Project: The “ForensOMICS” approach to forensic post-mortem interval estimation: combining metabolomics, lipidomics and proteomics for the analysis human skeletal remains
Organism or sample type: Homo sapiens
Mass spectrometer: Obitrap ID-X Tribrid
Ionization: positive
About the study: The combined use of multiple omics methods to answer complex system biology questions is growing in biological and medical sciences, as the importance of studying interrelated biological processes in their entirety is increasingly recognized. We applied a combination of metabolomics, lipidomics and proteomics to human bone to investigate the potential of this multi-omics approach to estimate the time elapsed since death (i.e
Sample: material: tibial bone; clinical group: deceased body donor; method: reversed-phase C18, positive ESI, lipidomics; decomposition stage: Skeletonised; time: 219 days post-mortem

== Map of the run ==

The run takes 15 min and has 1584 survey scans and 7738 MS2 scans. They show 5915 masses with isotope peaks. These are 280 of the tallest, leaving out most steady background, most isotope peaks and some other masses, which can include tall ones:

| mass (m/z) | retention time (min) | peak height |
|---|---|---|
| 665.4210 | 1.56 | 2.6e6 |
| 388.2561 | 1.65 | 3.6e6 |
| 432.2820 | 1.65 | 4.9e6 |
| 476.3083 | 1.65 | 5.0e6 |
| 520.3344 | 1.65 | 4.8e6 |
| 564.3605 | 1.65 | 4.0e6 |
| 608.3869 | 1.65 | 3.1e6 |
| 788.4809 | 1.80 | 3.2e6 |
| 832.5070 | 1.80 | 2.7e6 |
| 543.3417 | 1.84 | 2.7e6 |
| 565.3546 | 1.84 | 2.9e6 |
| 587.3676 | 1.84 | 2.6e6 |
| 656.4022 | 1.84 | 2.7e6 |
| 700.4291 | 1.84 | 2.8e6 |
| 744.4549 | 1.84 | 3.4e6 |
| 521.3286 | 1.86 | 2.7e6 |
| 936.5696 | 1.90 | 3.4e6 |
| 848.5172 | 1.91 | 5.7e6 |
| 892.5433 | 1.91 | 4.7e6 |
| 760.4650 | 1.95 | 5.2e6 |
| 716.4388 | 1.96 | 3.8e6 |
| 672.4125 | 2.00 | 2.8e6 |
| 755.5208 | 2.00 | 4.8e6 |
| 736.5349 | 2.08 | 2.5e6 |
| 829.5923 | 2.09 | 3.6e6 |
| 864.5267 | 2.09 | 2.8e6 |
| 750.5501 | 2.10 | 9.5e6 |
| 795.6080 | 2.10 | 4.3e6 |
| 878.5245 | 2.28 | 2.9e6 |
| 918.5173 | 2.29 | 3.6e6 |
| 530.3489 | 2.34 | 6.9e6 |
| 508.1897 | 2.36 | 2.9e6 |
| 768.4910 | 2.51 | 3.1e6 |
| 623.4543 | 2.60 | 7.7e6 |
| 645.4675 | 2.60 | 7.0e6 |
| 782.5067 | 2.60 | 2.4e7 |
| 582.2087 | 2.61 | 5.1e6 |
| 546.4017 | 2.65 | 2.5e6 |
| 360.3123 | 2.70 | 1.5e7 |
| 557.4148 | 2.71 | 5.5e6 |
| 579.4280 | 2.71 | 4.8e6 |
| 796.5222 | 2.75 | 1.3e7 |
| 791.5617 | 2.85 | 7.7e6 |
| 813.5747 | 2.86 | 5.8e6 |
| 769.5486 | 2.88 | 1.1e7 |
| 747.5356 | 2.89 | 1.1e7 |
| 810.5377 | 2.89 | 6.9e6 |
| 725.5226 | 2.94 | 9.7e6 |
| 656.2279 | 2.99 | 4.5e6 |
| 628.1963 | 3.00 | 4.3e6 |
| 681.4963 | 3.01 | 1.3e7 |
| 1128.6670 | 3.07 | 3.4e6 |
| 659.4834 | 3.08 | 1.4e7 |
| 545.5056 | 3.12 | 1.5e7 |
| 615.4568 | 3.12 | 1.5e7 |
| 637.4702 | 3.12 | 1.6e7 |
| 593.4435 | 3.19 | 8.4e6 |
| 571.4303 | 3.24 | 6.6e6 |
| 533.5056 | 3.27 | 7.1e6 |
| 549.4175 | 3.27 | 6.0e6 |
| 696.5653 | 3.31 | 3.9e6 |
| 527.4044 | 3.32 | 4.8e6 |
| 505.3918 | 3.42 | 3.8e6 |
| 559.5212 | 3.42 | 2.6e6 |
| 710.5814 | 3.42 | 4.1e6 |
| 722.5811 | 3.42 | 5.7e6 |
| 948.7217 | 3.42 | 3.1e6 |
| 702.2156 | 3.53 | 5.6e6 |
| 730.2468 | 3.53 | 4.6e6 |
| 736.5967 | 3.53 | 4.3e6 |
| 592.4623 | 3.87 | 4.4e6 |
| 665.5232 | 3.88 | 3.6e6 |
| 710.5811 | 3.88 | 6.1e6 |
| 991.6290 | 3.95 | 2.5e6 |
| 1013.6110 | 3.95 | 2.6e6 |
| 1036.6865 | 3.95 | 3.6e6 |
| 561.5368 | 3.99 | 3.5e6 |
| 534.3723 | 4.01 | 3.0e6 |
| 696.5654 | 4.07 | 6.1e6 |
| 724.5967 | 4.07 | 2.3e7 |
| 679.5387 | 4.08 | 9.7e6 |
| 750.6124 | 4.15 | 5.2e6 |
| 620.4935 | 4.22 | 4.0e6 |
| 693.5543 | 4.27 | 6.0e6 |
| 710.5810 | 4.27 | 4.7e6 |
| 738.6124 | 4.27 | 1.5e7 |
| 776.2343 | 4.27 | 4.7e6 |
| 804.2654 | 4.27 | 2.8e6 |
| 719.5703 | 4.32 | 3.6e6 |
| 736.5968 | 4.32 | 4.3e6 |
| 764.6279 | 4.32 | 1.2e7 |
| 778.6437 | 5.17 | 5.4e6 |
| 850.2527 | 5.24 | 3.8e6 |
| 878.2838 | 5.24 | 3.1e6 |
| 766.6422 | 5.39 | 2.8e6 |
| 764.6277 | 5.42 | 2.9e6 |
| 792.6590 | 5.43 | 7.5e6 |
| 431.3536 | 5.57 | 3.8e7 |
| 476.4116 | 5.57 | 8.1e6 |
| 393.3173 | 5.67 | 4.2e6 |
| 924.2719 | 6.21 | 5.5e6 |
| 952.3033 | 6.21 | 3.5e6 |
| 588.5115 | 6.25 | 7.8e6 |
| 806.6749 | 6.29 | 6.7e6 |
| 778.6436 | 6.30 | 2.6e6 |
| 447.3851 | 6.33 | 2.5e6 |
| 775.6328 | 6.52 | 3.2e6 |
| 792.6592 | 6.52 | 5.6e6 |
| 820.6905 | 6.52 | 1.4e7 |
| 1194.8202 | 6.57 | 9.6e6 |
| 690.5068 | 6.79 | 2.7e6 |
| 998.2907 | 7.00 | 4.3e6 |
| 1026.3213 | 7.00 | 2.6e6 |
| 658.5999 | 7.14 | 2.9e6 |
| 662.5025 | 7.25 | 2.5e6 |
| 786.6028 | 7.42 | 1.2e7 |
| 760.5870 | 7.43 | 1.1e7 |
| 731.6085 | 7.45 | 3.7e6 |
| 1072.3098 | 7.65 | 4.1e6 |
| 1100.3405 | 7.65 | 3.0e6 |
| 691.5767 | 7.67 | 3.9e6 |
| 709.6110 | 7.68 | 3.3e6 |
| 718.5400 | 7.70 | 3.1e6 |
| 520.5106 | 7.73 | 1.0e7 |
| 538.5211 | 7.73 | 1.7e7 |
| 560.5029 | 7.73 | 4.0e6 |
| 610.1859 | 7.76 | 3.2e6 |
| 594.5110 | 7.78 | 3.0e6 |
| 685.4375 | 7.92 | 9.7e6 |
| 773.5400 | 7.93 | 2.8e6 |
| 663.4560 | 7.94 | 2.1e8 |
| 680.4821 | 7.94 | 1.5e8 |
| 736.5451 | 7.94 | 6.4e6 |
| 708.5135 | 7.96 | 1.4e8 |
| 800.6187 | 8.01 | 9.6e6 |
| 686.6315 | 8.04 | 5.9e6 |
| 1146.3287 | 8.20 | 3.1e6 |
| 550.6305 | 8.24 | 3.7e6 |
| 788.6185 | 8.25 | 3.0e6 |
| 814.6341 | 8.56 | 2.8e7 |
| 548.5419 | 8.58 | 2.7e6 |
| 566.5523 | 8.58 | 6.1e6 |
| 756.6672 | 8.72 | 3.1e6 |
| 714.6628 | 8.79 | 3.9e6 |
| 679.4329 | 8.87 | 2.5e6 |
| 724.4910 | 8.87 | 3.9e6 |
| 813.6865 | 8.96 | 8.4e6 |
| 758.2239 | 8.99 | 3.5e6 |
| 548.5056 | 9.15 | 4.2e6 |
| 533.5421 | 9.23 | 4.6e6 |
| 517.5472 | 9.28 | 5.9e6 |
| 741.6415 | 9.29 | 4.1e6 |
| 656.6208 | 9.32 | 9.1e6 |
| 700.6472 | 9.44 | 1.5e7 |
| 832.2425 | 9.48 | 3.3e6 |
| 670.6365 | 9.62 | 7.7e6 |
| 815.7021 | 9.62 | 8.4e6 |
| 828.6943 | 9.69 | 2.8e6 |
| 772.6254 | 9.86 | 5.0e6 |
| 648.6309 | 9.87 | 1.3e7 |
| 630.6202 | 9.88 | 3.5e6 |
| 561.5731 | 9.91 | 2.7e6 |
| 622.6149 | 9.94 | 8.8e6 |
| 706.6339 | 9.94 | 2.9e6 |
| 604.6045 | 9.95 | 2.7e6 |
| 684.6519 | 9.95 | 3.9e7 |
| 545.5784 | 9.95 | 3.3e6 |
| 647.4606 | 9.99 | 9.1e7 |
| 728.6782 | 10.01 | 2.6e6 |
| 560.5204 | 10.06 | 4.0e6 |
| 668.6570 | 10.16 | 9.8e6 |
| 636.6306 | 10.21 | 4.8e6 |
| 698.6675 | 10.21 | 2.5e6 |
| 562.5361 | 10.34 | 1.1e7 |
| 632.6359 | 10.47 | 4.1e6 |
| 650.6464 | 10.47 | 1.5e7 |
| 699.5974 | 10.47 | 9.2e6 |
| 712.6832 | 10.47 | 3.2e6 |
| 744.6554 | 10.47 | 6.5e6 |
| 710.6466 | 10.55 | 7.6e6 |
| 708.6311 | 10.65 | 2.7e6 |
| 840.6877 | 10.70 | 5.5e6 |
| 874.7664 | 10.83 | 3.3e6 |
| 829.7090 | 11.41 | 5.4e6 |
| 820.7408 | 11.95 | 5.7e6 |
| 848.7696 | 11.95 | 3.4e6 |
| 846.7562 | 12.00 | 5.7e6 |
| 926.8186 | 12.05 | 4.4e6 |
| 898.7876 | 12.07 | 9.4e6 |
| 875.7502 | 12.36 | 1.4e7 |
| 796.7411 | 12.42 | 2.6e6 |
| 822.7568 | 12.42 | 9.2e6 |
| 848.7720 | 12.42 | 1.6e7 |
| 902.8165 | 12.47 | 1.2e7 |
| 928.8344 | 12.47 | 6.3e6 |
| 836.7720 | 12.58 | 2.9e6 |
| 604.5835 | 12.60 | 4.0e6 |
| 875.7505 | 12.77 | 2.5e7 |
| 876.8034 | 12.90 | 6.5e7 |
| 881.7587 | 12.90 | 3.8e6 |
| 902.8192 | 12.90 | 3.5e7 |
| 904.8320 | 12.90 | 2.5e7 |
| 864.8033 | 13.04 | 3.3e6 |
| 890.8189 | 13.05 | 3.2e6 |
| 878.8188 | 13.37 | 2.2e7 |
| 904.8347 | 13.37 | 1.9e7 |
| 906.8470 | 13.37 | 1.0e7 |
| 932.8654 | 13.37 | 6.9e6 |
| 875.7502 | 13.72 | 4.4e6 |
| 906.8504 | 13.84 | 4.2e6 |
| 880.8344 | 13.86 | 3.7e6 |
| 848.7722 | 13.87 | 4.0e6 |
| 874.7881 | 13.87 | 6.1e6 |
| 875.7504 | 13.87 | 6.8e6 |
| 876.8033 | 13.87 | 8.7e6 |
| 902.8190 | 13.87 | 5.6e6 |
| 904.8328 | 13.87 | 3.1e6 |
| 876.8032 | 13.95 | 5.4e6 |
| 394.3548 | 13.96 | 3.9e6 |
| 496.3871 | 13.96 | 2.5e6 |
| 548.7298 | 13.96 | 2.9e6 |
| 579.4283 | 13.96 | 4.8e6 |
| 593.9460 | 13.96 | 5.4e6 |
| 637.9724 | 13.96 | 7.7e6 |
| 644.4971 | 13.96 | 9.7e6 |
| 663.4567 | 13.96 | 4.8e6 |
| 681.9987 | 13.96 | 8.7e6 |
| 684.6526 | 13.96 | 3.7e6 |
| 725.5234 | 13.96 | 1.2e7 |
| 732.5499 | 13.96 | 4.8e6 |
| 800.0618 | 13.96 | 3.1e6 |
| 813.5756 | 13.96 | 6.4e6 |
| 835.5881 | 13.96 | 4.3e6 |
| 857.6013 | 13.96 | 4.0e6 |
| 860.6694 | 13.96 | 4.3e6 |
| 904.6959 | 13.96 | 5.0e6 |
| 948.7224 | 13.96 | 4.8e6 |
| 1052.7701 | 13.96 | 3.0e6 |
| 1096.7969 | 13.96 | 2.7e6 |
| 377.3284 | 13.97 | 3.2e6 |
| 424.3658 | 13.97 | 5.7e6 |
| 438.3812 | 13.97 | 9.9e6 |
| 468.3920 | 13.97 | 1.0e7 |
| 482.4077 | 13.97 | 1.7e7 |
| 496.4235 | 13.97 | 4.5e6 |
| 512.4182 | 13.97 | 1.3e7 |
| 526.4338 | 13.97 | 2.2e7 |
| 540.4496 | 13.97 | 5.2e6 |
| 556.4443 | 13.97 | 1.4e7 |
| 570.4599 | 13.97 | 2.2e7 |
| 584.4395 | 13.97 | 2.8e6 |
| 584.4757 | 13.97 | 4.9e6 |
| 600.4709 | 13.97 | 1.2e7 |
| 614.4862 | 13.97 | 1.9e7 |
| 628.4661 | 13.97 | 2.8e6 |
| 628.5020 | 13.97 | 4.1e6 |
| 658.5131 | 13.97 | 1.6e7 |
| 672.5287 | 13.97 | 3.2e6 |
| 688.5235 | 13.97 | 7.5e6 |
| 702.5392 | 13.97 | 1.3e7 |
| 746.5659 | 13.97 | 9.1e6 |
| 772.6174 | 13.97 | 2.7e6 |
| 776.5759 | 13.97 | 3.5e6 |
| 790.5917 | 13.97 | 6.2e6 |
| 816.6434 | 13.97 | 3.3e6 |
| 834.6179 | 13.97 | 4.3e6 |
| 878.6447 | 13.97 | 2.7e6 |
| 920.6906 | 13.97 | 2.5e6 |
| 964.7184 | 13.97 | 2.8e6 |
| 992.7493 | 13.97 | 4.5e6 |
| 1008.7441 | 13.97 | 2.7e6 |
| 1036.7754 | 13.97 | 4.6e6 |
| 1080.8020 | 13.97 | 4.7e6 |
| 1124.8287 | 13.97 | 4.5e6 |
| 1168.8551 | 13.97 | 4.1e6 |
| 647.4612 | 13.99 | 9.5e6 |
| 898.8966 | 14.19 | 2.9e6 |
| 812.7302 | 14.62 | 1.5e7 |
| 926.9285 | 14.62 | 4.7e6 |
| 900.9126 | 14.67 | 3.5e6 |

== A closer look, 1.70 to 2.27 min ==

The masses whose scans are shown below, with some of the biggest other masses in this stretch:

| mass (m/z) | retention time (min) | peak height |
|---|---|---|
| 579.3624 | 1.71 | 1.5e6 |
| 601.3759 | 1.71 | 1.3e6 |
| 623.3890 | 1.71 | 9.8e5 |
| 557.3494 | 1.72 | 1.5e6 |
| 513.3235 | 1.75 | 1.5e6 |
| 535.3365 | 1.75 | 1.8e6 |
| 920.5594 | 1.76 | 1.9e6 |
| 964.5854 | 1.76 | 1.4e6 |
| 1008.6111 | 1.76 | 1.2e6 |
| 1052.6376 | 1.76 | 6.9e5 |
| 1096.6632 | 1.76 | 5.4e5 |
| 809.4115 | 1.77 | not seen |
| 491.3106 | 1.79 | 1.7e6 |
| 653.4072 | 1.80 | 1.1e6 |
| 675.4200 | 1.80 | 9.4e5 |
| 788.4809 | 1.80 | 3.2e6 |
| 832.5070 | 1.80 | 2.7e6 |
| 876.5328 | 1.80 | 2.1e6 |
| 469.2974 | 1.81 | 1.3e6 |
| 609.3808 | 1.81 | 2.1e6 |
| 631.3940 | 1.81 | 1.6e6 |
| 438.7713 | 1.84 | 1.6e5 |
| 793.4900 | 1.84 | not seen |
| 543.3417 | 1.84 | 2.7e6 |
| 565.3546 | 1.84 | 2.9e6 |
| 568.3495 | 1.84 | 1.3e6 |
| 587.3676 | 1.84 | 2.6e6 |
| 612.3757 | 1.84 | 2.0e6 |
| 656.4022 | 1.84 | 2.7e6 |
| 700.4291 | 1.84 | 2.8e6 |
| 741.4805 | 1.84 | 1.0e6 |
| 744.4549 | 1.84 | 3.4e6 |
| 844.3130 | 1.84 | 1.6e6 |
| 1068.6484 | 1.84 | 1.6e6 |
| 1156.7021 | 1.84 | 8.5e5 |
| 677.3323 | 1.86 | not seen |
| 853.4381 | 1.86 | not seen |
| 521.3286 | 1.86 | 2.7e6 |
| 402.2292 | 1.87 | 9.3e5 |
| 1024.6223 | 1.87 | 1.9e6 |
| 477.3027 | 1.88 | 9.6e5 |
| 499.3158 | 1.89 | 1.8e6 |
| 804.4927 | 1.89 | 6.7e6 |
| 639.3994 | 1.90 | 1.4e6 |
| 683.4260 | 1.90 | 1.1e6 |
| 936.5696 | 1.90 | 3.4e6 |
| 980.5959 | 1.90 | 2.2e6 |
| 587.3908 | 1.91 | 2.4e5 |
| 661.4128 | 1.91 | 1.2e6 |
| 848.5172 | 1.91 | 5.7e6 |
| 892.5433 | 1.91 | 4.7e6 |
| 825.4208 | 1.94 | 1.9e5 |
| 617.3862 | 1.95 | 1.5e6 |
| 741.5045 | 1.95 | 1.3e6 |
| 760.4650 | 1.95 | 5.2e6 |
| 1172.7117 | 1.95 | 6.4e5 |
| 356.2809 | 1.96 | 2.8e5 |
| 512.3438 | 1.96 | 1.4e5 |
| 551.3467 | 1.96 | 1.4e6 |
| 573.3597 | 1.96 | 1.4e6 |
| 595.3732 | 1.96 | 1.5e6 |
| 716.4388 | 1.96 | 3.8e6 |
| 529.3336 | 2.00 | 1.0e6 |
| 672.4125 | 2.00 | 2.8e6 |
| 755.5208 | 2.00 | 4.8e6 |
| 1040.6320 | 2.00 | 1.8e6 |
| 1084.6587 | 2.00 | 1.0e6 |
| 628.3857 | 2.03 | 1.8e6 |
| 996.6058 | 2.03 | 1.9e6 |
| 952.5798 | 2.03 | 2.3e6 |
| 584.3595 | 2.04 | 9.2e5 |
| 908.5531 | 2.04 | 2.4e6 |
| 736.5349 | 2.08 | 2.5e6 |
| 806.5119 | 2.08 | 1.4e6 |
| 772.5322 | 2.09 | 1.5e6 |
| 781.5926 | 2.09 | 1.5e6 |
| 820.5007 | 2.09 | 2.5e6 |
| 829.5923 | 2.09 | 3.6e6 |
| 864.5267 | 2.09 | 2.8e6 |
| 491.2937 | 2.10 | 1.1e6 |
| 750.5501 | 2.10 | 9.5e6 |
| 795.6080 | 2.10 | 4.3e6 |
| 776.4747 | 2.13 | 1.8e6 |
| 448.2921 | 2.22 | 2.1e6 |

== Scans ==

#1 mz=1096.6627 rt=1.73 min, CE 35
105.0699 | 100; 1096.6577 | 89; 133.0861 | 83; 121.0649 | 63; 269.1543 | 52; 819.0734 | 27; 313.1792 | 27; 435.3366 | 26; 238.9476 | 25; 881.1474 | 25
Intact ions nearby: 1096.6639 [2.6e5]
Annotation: Fragments with one fitting formula: 121.0649 C8H9O+, 105.0699 C8H9+. No confident formula. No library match.

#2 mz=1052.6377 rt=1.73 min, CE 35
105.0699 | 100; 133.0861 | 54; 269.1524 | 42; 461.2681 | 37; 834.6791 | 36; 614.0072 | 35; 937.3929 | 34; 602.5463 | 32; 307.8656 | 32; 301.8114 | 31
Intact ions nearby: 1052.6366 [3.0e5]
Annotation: Fragments with one fitting formula: 105.0699 C8H9+. No confident formula. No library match.

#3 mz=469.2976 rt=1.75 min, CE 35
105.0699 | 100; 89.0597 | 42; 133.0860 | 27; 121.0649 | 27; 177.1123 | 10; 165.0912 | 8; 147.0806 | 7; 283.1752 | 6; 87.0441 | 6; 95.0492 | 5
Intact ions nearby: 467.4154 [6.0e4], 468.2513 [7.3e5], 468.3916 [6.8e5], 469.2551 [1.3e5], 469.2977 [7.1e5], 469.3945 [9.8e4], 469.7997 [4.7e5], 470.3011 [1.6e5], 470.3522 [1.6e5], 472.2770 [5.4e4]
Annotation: Fragments with one fitting formula: 121.0649 C8H9O+, 105.0699 C8H9+, 89.0597 C4H9O2+, 87.0441 C4H7O2+. Commonly read as 89.0597 (polyethylene glycol unit), though other structures fit. No confident formula. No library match.

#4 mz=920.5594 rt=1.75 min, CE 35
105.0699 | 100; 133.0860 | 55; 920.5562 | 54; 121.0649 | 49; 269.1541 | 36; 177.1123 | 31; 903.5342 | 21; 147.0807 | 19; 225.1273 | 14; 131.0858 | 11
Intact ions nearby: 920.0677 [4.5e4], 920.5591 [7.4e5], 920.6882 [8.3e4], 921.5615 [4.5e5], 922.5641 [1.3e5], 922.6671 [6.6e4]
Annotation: Ion formula probably C46H82NO17+. Confidence 0.66.
Peak formulas, by exact mass:
- 105.0699: C8H9+
- 121.0649: C8H9O+
- 131.0858: C10H11+
- 147.0807: C10H11O+
- 177.1123: C8H17O4+
- 225.1273: C16H17O+
- 269.1541: C18H21O2+
- 903.5342: C46H79O17+ loss of NH3
- 920.5562: C46H82NO17+ (precursor)

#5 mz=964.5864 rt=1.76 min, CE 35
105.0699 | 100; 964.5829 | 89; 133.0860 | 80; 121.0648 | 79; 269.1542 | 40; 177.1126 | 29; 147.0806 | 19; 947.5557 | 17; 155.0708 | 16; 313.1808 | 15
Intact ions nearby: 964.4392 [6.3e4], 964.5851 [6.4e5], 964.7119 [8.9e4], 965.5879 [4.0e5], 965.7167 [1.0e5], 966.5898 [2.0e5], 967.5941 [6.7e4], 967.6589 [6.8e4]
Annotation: Fragments with one fitting formula: 155.0708 C8H11O3+, 121.0648 C8H9O+, 105.0699 C8H9+. No confident formula. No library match.

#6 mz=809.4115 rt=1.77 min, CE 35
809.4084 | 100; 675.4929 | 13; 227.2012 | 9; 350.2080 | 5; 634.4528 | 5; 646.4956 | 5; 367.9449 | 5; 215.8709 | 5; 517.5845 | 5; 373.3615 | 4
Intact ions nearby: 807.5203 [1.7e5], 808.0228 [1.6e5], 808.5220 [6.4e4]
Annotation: Ion formula probably C40H66KO14+. This ion alone may not settle the call.

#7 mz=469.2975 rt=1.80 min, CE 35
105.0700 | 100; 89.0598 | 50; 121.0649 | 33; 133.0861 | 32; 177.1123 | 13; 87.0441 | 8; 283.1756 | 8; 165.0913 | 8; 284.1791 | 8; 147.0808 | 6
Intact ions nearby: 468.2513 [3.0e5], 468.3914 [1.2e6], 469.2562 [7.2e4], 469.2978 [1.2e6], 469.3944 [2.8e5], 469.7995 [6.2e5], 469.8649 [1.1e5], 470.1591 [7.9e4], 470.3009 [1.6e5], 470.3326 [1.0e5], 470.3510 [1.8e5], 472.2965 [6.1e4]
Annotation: Fragments with one fitting formula: 165.0913 C10H13O2+, 121.0649 C8H9O+, 105.0700 C8H9+, 89.0598 C4H9O2+, 87.0441 C4H7O2+. Commonly read as 89.0598 (polyethylene glycol unit), though other structures fit. No confident formula. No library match.

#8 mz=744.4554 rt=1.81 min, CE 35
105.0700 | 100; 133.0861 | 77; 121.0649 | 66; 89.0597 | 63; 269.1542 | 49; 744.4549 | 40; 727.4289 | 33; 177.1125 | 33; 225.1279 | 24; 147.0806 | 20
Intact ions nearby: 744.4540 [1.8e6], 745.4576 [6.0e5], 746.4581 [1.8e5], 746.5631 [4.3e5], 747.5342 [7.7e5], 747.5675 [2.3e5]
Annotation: Ion C38H66NO13+, likely [M+NH4]+ of C38H62O13; structure open. Confidence 0.89.
Peak formulas, by exact mass:
- 89.0597: C4H9O2+
- 105.0700: C8H9+
- 121.0649: C8H9O+
- 147.0806: C10H11O+
- 177.1125: C8H17O4+
- 225.1279: C16H17O+
- 269.1542: C18H21O2+
- 727.4289: C38H63O13+ loss of NH3
- 744.4549: C38H66NO13+ (precursor)

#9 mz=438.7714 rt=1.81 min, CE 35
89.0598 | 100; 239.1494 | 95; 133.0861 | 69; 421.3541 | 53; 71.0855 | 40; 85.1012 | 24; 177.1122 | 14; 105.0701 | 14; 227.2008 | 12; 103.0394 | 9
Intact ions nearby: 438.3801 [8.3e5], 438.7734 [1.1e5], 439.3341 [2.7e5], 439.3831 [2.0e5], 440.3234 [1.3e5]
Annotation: Fragments with one fitting formula: 105.0701 C8H9+, 103.0394 C4H7O3+, 89.0598 C4H9O2+, 85.1012 C6H13+, 71.0855 C5H11+. Commonly read as 89.0598 (polyethylene glycol unit), though other structures fit. No confident formula. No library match. The spectrum may be mixed.

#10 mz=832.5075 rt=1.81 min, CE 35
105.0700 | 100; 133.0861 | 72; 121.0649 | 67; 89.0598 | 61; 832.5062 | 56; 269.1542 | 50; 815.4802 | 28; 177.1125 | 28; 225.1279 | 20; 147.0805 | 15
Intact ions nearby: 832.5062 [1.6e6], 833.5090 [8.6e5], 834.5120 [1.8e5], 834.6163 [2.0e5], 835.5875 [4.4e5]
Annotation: Ion C42H74NO15+, likely [M+NH4]+ of C42H70O15; structure open. Confidence 0.82.
Peak formulas, by exact mass:
- 89.0598: C4H9O2+
- 105.0700: C8H9+
- 121.0649: C8H9O+
- 147.0805: C10H11O+
- 177.1125: C8H17O4+
- 225.1279: C16H17O+
- 269.1542: C18H21O2+
- 815.4802: C42H71O15+ loss of NH3
- 832.5062: C42H74NO15+ (precursor)

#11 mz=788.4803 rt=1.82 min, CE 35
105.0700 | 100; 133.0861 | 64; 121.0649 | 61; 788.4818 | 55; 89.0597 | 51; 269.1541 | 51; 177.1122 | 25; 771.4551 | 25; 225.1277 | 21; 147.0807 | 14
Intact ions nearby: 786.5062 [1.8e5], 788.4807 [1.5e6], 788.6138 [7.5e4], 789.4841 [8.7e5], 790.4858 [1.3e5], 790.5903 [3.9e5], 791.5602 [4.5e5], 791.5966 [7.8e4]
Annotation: Ion C40H70NO14+, likely [M+NH4]+ of C40H66O14; structure open. Confidence 0.78.
Peak formulas, by exact mass:
- 89.0597: C4H9O2+
- 105.0700: C8H9+
- 121.0649: C8H9O+
- 147.0807: C10H11O+
- 177.1122: C8H17O4+
- 225.1277: C16H17O+
- 269.1541: C18H21O2+
- 771.4551: C40H67O14+ loss of NH3
- 788.4818: C40H70NO14+ (precursor)

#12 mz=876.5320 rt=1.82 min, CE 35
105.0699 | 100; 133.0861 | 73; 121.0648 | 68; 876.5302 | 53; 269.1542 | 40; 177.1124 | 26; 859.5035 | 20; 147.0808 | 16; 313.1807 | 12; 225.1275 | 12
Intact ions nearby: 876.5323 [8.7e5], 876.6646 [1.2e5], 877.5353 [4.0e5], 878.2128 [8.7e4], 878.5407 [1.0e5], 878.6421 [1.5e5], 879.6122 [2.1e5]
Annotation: Ion formula probably C44H78NO16+. Confidence 0.71.
Peak formulas, by exact mass:
- 105.0699: C8H9+
- 121.0648: C8H9O+
- 147.0808: C10H11O+
- 177.1124: C8H17O4+
- 225.1275: C16H17O+
- 269.1542: C18H21O2+
- 313.1807: C20H25O3+
- 859.5035: C44H75O16+ loss of NH3
- 876.5302: C44H78NO16+ (precursor)
Possible structures for C44H74O16 [M+NH4]+ (probability):
- OCCOCCOCCOCCOCCOCCOCCOCCOCCOCCOCCOCCOCCOCCOCCOc1ccc(CCc2ccccc2)cc1 (in silico) (6%)
- CC(c1ccccc1)c1ccc(OCCOCCOCCOCCOCCOCCOCCOCCOCCOCCOCCOCCOCCOCCOCCO)cc1 (in silico) (4%)
- none of these (90%)

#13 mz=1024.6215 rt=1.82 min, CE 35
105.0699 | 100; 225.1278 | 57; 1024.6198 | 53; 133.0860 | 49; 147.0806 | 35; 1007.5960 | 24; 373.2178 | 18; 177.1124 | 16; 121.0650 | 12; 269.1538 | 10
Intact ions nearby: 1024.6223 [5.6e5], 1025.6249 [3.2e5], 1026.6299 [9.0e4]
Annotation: Losses from the precursor: NH3 to 1007.5960. Fragments with one fitting formula: 121.0650 C8H9O+, 105.0699 C8H9+. No confident formula. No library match.

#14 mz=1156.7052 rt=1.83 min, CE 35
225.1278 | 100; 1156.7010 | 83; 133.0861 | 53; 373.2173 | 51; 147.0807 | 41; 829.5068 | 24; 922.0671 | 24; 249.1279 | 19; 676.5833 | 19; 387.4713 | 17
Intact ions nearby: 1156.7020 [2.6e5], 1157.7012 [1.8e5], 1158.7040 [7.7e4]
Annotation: No confident formula. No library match.

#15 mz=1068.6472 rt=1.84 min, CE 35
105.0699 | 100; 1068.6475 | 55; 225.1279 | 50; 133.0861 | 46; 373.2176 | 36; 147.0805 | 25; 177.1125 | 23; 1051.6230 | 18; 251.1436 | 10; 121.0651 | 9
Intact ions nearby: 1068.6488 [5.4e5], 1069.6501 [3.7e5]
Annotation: Fragments with one fitting formula: 121.0651 C8H9O+, 105.0699 C8H9+. No confident formula. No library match.

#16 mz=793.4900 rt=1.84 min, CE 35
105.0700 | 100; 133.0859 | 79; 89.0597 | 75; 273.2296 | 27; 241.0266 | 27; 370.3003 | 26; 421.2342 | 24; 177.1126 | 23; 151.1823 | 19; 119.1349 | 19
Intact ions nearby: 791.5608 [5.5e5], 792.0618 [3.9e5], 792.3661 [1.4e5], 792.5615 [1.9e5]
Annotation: Fragments with one fitting formula: 105.0700 C8H9+, 89.0597 C4H9O2+. Commonly read as 89.0597 (polyethylene glycol unit), though other structures fit. No confident formula. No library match.

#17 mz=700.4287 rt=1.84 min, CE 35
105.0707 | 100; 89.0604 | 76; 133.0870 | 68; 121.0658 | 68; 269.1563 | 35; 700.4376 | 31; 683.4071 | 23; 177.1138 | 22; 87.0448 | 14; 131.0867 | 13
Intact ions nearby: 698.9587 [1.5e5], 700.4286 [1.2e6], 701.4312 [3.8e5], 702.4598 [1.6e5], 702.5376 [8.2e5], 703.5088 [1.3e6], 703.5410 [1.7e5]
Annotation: Fragments with one fitting formula: 89.0604 C4H9O2+. Commonly read as 89.0604 (polyethylene glycol unit), though other structures fit. No confident formula. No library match.

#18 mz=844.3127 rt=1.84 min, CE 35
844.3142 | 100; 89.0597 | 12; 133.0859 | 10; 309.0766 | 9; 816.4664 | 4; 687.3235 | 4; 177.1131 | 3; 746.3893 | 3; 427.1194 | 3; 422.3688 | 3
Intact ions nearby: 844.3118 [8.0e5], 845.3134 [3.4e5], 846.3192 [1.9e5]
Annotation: Fragments with one fitting formula: 89.0597 C4H9O2+. Commonly read as 89.0597 (polyethylene glycol unit), though other structures fit. No confident formula. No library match.

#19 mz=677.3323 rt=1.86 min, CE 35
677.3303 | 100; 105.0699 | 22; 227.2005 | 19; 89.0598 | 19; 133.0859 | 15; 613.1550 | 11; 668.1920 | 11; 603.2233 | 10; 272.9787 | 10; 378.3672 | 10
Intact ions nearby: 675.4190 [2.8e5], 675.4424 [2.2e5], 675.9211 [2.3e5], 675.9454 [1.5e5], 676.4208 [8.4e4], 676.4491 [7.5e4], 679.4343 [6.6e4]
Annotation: Composition C34H54KO11+; not identified further. This ion alone may not settle the call.

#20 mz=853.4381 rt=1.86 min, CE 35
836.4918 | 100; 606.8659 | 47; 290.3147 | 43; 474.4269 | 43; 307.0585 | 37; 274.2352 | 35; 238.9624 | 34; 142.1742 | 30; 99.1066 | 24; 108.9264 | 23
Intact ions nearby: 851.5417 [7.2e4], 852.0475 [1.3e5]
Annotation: Ion formula probably C42H70KO15+. This ion alone may not settle the call.

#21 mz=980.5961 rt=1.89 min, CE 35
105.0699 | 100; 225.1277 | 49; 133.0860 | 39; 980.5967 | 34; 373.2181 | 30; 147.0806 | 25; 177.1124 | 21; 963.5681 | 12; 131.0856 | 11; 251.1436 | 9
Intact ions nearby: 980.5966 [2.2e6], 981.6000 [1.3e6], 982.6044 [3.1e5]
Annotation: Ion formula probably C47H91KNO17+. This ion alone may not settle the call. Confidence 0.53.
Peak formulas, by exact mass:
- 105.0699: C8H9+
- 131.0856: C10H11+
- 147.0806: C10H11O+
- 177.1124: C8H17O4+
- 225.1277: C16H17O+
- 251.1436: C18H19O+
- 373.2181: C24H32KN+•
- 963.5681: C47H88KO17+ loss of NH3
- 980.5967: C47H91KNO17+ (precursor)

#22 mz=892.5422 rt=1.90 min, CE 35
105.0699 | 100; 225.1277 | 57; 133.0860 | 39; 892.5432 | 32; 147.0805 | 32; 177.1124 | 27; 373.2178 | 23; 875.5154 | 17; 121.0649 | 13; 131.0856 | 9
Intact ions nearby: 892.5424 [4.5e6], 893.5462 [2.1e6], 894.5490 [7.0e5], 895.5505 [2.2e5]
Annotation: Ion formula probably C48H78NO14+. Confidence 0.59.
Peak formulas, by exact mass:
- 105.0699: C8H9+
- 121.0649: C8H9O+
- 131.0856: C10H11+
- 147.0805: C10H11O+
- 225.1277: C16H17O+
- 373.2178: C26H29O2+
- 875.5154: C48H75O14+ loss of NH3
- 892.5432: C48H78NO14+ (precursor)
Possible structures for C48H74O14 [M+NH4]+ (probability):
- CC(c1ccccc1)c1ccc(OCCOCCOCCOCCOCCOCCOCCOCCOCCOCCOCCOCCOCCO)c(C(C)c2ccccc2)c1 (23%)
- none of these (77%)

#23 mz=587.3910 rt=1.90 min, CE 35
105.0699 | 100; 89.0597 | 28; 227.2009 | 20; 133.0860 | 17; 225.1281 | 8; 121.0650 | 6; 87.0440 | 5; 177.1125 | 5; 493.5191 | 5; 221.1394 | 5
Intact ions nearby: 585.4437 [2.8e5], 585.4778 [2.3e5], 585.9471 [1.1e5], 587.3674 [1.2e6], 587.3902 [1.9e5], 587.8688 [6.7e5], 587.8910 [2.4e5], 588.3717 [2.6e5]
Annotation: Fragments with one fitting formula: 121.0650 C8H9O+, 105.0699 C8H9+, 89.0597 C4H9O2+, 87.0440 C4H7O2+. Commonly read as 89.0597 (polyethylene glycol unit), though other structures fit. Formula candidates: C30H55N2O9+ 0.46. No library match. The spectrum may be mixed.

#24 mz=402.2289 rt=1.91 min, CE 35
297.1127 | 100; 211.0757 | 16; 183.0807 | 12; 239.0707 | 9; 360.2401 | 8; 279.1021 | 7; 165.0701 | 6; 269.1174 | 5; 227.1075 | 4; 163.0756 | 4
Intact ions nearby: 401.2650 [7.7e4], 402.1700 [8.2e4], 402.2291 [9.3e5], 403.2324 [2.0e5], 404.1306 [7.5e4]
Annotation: Ion formula probably C18H37NNaO5S+. This ion alone may not settle the call. Some main peaks are unassigned, so the spectrum may be mixed.

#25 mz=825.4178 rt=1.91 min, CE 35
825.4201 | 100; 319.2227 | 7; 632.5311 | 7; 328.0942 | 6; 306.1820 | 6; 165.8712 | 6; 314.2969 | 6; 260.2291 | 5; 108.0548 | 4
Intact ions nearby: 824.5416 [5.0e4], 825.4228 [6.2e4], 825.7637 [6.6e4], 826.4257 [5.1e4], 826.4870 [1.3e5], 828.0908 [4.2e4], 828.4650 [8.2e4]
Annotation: Ion formula probably C44H66KO12+. This ion alone may not settle the call. The spectrum may be mixed.

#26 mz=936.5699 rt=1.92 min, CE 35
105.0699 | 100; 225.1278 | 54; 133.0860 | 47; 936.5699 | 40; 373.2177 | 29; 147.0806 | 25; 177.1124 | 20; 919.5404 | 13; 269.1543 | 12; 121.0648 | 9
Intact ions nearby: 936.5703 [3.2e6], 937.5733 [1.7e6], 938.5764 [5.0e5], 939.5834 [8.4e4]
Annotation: Losses from the precursor: NH3 to 919.5404. Fragments with one fitting formula: 121.0648 C8H9O+, 105.0699 C8H9+. No confident formula. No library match.

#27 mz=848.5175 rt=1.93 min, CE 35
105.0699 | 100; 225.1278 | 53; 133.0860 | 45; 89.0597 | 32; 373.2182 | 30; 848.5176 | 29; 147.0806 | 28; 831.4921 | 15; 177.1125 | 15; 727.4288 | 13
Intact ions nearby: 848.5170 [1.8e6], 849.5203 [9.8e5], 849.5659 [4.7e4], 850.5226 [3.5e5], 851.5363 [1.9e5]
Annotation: Ion formula probably C46H74NO13+. Confidence 0.56.
Peak formulas, by exact mass:
- 105.0699: C8H9+
- 147.0806: C10H11O+
- 225.1278: C16H17O+
- 727.4288: C38H63O13+ loss of C8H11N
- 831.4921: C46H71O13+ loss of NH3
- 848.5176: C46H74NO13+ (precursor)

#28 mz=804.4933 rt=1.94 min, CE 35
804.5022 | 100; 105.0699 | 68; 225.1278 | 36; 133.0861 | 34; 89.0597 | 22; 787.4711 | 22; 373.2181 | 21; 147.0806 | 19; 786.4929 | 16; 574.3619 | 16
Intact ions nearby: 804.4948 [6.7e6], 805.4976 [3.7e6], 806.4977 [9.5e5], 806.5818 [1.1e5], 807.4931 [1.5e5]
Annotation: Fragments with one fitting formula: 105.0699 C8H9+, 89.0597 C4H9O2+. Commonly read as 89.0597 (polyethylene glycol unit), though other structures fit. No confident formula. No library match.

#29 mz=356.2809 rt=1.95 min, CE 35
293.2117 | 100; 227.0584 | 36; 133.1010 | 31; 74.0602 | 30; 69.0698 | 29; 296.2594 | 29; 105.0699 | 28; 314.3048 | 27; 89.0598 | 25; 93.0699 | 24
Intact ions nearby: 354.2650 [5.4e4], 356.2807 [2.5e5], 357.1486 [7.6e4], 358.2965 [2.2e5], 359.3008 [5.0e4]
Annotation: Ion formula probably C20H38NO4+. Confidence 0.89.
Peak formulas, by exact mass:
- 69.0698: C5H9+
- 74.0602: C3H8NO+
- 93.0699: C7H9+
- 105.0699: C8H9+
- 293.2117: C18H29O3+
- 296.2594: C18H34NO2+ loss of C2H4O2

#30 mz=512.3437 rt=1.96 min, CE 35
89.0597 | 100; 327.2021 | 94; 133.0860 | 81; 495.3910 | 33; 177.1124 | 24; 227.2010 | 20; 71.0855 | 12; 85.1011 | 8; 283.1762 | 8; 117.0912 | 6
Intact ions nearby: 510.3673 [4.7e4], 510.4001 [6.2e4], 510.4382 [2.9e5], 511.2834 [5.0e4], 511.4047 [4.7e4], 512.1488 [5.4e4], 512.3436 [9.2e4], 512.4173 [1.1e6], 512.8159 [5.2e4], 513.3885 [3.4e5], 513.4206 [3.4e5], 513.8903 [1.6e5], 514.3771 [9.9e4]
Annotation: Ion formula probably C24H50NO10+. Confidence 0.67. The spectrum may be mixed.
Peak formulas, by exact mass:
- 71.0855: C5H11+
- 85.1011: C6H13+
- 89.0597: C4H9O2+
- 117.0912: C6H13O2+
- 177.1124: C8H17O4+
- 227.2010: C14H27O2+
- 283.1762: C12H27O7+
- 327.2021: C14H31O8+ loss of C10H19NO2

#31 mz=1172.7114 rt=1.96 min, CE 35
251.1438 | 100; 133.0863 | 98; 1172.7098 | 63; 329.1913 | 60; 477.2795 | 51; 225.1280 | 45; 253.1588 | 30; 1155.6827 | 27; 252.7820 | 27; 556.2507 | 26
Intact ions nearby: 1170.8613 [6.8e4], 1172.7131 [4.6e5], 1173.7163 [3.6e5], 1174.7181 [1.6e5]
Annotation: Losses from the precursor: NH3 to 1155.6827. No confident formula. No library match.

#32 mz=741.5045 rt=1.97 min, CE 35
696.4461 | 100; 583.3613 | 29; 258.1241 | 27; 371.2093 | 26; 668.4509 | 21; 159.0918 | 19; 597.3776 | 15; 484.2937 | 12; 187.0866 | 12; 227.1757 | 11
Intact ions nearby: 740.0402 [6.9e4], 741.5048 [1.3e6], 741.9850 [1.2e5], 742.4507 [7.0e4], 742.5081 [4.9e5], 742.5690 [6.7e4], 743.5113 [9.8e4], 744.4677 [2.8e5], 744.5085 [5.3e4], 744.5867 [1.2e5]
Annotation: Losses from the precursor: C2H7N to 696.4461. Fragments with one fitting formula: 159.0918 C10H11N2+. Commonly read as 159.0918 (tryptophan immonium), though other structures fit. No confident formula. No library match.

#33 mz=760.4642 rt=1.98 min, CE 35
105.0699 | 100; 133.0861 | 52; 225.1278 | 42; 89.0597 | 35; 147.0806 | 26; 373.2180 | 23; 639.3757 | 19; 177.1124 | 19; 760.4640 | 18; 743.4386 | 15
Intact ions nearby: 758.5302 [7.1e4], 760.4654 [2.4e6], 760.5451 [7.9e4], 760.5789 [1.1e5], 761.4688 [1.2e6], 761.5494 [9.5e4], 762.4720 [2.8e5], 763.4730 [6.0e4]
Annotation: Losses from the precursor: NH3 to 743.4386. Fragments with one fitting formula: 105.0699 C8H9+, 89.0597 C4H9O2+. Commonly read as 89.0597 (polyethylene glycol unit), though other structures fit. No confident formula. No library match.

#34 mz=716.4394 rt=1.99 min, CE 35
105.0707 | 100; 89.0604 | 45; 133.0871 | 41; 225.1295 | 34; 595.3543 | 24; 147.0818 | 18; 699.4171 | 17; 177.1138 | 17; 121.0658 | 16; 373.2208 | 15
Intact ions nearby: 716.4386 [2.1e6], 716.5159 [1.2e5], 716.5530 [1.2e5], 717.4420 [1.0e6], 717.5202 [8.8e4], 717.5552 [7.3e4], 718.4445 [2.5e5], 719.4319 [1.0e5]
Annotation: Fragments with one fitting formula: 89.0604 C4H9O2+. Commonly read as 89.0604 (polyethylene glycol unit), though other structures fit. No confident formula. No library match.

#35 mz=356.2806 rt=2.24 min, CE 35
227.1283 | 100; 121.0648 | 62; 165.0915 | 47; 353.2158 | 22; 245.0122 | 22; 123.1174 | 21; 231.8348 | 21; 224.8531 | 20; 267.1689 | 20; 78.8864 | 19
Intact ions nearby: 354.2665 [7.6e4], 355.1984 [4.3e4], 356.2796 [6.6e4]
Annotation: Composition C20H38NO4+; not identified further. Confidence 0.93.
Peak formulas, by exact mass:
- 121.0648: C8H9O+
- 123.1174: C9H15+
- 165.0915: C10H13O2+
- 227.1283: C12H19O4+ loss of C8H19N

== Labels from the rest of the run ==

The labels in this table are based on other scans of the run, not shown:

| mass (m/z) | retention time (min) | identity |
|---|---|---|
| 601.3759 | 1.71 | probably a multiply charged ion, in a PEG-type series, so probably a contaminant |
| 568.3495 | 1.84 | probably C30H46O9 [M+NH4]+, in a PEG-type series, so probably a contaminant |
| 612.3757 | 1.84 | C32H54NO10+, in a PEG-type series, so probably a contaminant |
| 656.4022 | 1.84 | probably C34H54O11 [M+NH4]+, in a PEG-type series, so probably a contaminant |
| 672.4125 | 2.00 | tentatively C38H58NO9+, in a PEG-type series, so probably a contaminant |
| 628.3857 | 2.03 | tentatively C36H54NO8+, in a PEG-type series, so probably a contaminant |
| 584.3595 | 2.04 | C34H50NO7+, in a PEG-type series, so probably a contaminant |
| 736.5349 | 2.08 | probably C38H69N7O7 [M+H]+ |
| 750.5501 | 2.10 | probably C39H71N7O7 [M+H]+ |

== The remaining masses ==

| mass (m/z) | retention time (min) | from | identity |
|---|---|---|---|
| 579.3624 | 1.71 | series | likely an ethoxylated polymer, in a series 44.026 Da apart in neutral mass |
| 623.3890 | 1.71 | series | likely an ethoxylated polymer, in a series 44.026 Da apart in neutral mass |
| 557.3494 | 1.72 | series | likely an ethoxylated polymer, in a series 44.026 Da apart in neutral mass |
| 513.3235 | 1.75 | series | likely an ethoxylated polymer, in a series 44.026 Da apart in neutral mass |
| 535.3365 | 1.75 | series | likely an ethoxylated polymer, in a series 44.026 Da apart in neutral mass |
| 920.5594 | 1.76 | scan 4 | tentatively C46H82NO17+, in a PEG-type series, so probably a contaminant |
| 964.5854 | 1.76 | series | likely an ethoxylated polymer, in a series 44.026 Da apart in neutral mass |
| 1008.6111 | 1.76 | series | likely an ethoxylated polymer, in a series 44.026 Da apart in neutral mass |
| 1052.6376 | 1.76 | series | likely an ethoxylated polymer, in a series 44.026 Da apart in neutral mass |
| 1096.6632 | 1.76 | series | likely an ethoxylated polymer, in a series 44.026 Da apart in neutral mass |
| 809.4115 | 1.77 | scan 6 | tentatively C40H66KO14+ (not in the survey scan, so doubtful) |
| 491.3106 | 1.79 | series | likely an ethoxylated polymer, in a series 44.026 Da apart in neutral mass |
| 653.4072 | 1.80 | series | likely an ethoxylated polymer, in a series 44.026 Da apart in neutral mass |
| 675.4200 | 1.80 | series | likely an ethoxylated polymer, in a series 44.026 Da apart in neutral mass |
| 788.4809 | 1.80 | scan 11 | probably C40H66O14 [M+NH4]+, in a PEG-type series, so probably a contaminant |
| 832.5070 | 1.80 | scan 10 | probably C42H70O15 [M+NH4]+, in a PEG-type series, so probably a contaminant |
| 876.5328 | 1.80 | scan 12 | tentatively C44H78NO16+, in a PEG-type series, so probably a contaminant |
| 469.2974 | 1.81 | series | likely an ethoxylated polymer, in a series 44.026 Da apart in neutral mass |
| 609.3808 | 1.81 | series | likely an ethoxylated polymer, in a series 44.026 Da apart in neutral mass |
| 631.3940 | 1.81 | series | likely an ethoxylated polymer, in a series 44.026 Da apart in neutral mass |
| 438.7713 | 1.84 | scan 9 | unassigned |
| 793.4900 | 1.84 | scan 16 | unassigned |
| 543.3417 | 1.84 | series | likely an ethoxylated polymer, in a series 44.026 Da apart in neutral mass |
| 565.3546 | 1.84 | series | likely an ethoxylated polymer, in a series 44.026 Da apart in neutral mass |
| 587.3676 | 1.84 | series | likely an ethoxylated polymer, in a series 44.026 Da apart in neutral mass |
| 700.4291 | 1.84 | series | likely an ethoxylated polymer, in a series 44.026 Da apart in neutral mass |
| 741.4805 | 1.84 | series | likely an ethoxylated polymer, in a series 44.026 Da apart in neutral mass |
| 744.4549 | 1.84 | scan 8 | probably C38H62O13 [M+NH4]+, in a PEG-type series, so probably a contaminant |
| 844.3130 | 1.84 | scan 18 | unassigned |
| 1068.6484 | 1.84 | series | likely an ethoxylated polymer, in a series 44.026 Da apart in neutral mass |
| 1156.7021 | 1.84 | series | likely an ethoxylated polymer, in a series 44.026 Da apart in neutral mass |
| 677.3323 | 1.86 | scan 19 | probably C34H54KO11+ (not in the survey scan, so doubtful) |
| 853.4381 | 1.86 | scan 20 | tentatively C42H70KO15+ (not in the survey scan, so doubtful) |
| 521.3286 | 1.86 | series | likely an ethoxylated polymer, in a series 44.026 Da apart in neutral mass |
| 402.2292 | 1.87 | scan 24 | tentatively C18H37NNaO5S+ (the spectrum may be mixed) |
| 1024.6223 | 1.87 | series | likely an ethoxylated polymer, in a series 44.026 Da apart in neutral mass |
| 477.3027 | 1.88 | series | likely an ethoxylated polymer, in a series 44.026 Da apart in neutral mass |
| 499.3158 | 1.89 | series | likely an ethoxylated polymer, in a series 44.026 Da apart in neutral mass |
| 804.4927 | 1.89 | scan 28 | unassigned |
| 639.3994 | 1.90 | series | likely an ethoxylated polymer, in a series 44.026 Da apart in neutral mass |
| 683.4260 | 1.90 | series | likely an ethoxylated polymer, in a series 44.026 Da apart in neutral mass |
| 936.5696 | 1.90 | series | likely an ethoxylated polymer, in a series 44.026 Da apart in neutral mass |
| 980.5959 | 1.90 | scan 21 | tentatively C47H91KNO17+, in a PEG-type series, so probably a contaminant |
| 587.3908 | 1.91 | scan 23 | unassigned |
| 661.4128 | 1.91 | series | likely an ethoxylated polymer, in a series 44.026 Da apart in neutral mass |
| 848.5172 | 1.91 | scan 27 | tentatively C46H74NO13+, in a PEG-type series, so probably a contaminant |
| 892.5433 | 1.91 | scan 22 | tentatively C48H78NO14+, in a PEG-type series, so probably a contaminant |
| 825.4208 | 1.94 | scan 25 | tentatively C44H66KO12+ (the spectrum may be mixed) |
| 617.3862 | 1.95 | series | likely an ethoxylated polymer, in a series 44.026 Da apart in neutral mass |
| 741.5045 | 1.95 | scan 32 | unassigned |
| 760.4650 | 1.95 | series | likely an ethoxylated polymer, in a series 44.026 Da apart in neutral mass |
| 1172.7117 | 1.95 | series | likely an ethoxylated polymer, in a series 44.026 Da apart in neutral mass |
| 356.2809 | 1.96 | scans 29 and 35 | tentatively C20H38NO4+ |
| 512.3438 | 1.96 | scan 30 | tentatively C24H50NO10+ (the spectrum may be mixed) |
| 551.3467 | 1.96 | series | likely an ethoxylated polymer, in a series 44.026 Da apart in neutral mass |
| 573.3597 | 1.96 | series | likely an ethoxylated polymer, in a series 44.026 Da apart in neutral mass |
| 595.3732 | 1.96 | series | likely an ethoxylated polymer, in a series 44.026 Da apart in neutral mass |
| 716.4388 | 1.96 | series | likely an ethoxylated polymer, in a series 44.026 Da apart in neutral mass |
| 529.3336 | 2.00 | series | likely an ethoxylated polymer, in a series 44.026 Da apart in neutral mass |
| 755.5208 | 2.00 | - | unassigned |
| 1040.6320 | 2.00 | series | likely an ethoxylated polymer, in a series 44.026 Da apart in neutral mass |
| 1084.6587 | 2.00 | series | likely an ethoxylated polymer, in a series 44.026 Da apart in neutral mass |
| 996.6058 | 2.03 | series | likely an ethoxylated polymer, in a series 44.026 Da apart in neutral mass |
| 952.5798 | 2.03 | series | likely an ethoxylated polymer, in a series 44.026 Da apart in neutral mass |
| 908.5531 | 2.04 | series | likely an ethoxylated polymer, in a series 44.026 Da apart in neutral mass |
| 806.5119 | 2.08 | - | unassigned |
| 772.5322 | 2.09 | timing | probably [M+Na]+ of the molecule that gives 750.5501 (C39H71N7O7) |
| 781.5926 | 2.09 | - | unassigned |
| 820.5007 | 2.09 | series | likely an ethoxylated polymer, in a series 44.026 Da apart in neutral mass |
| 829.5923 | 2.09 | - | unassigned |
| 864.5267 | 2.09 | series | likely an ethoxylated polymer, in a series 44.026 Da apart in neutral mass |
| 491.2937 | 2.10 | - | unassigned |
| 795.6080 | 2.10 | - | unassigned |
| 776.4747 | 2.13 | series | likely an ethoxylated polymer, in a series 44.026 Da apart in neutral mass |
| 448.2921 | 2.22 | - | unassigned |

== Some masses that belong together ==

- At 2.10 min, 2 masses probably come from one molecule, C39H71N7O7: 750.5501 [M+H]+ and 772.5322 [M+Na]+.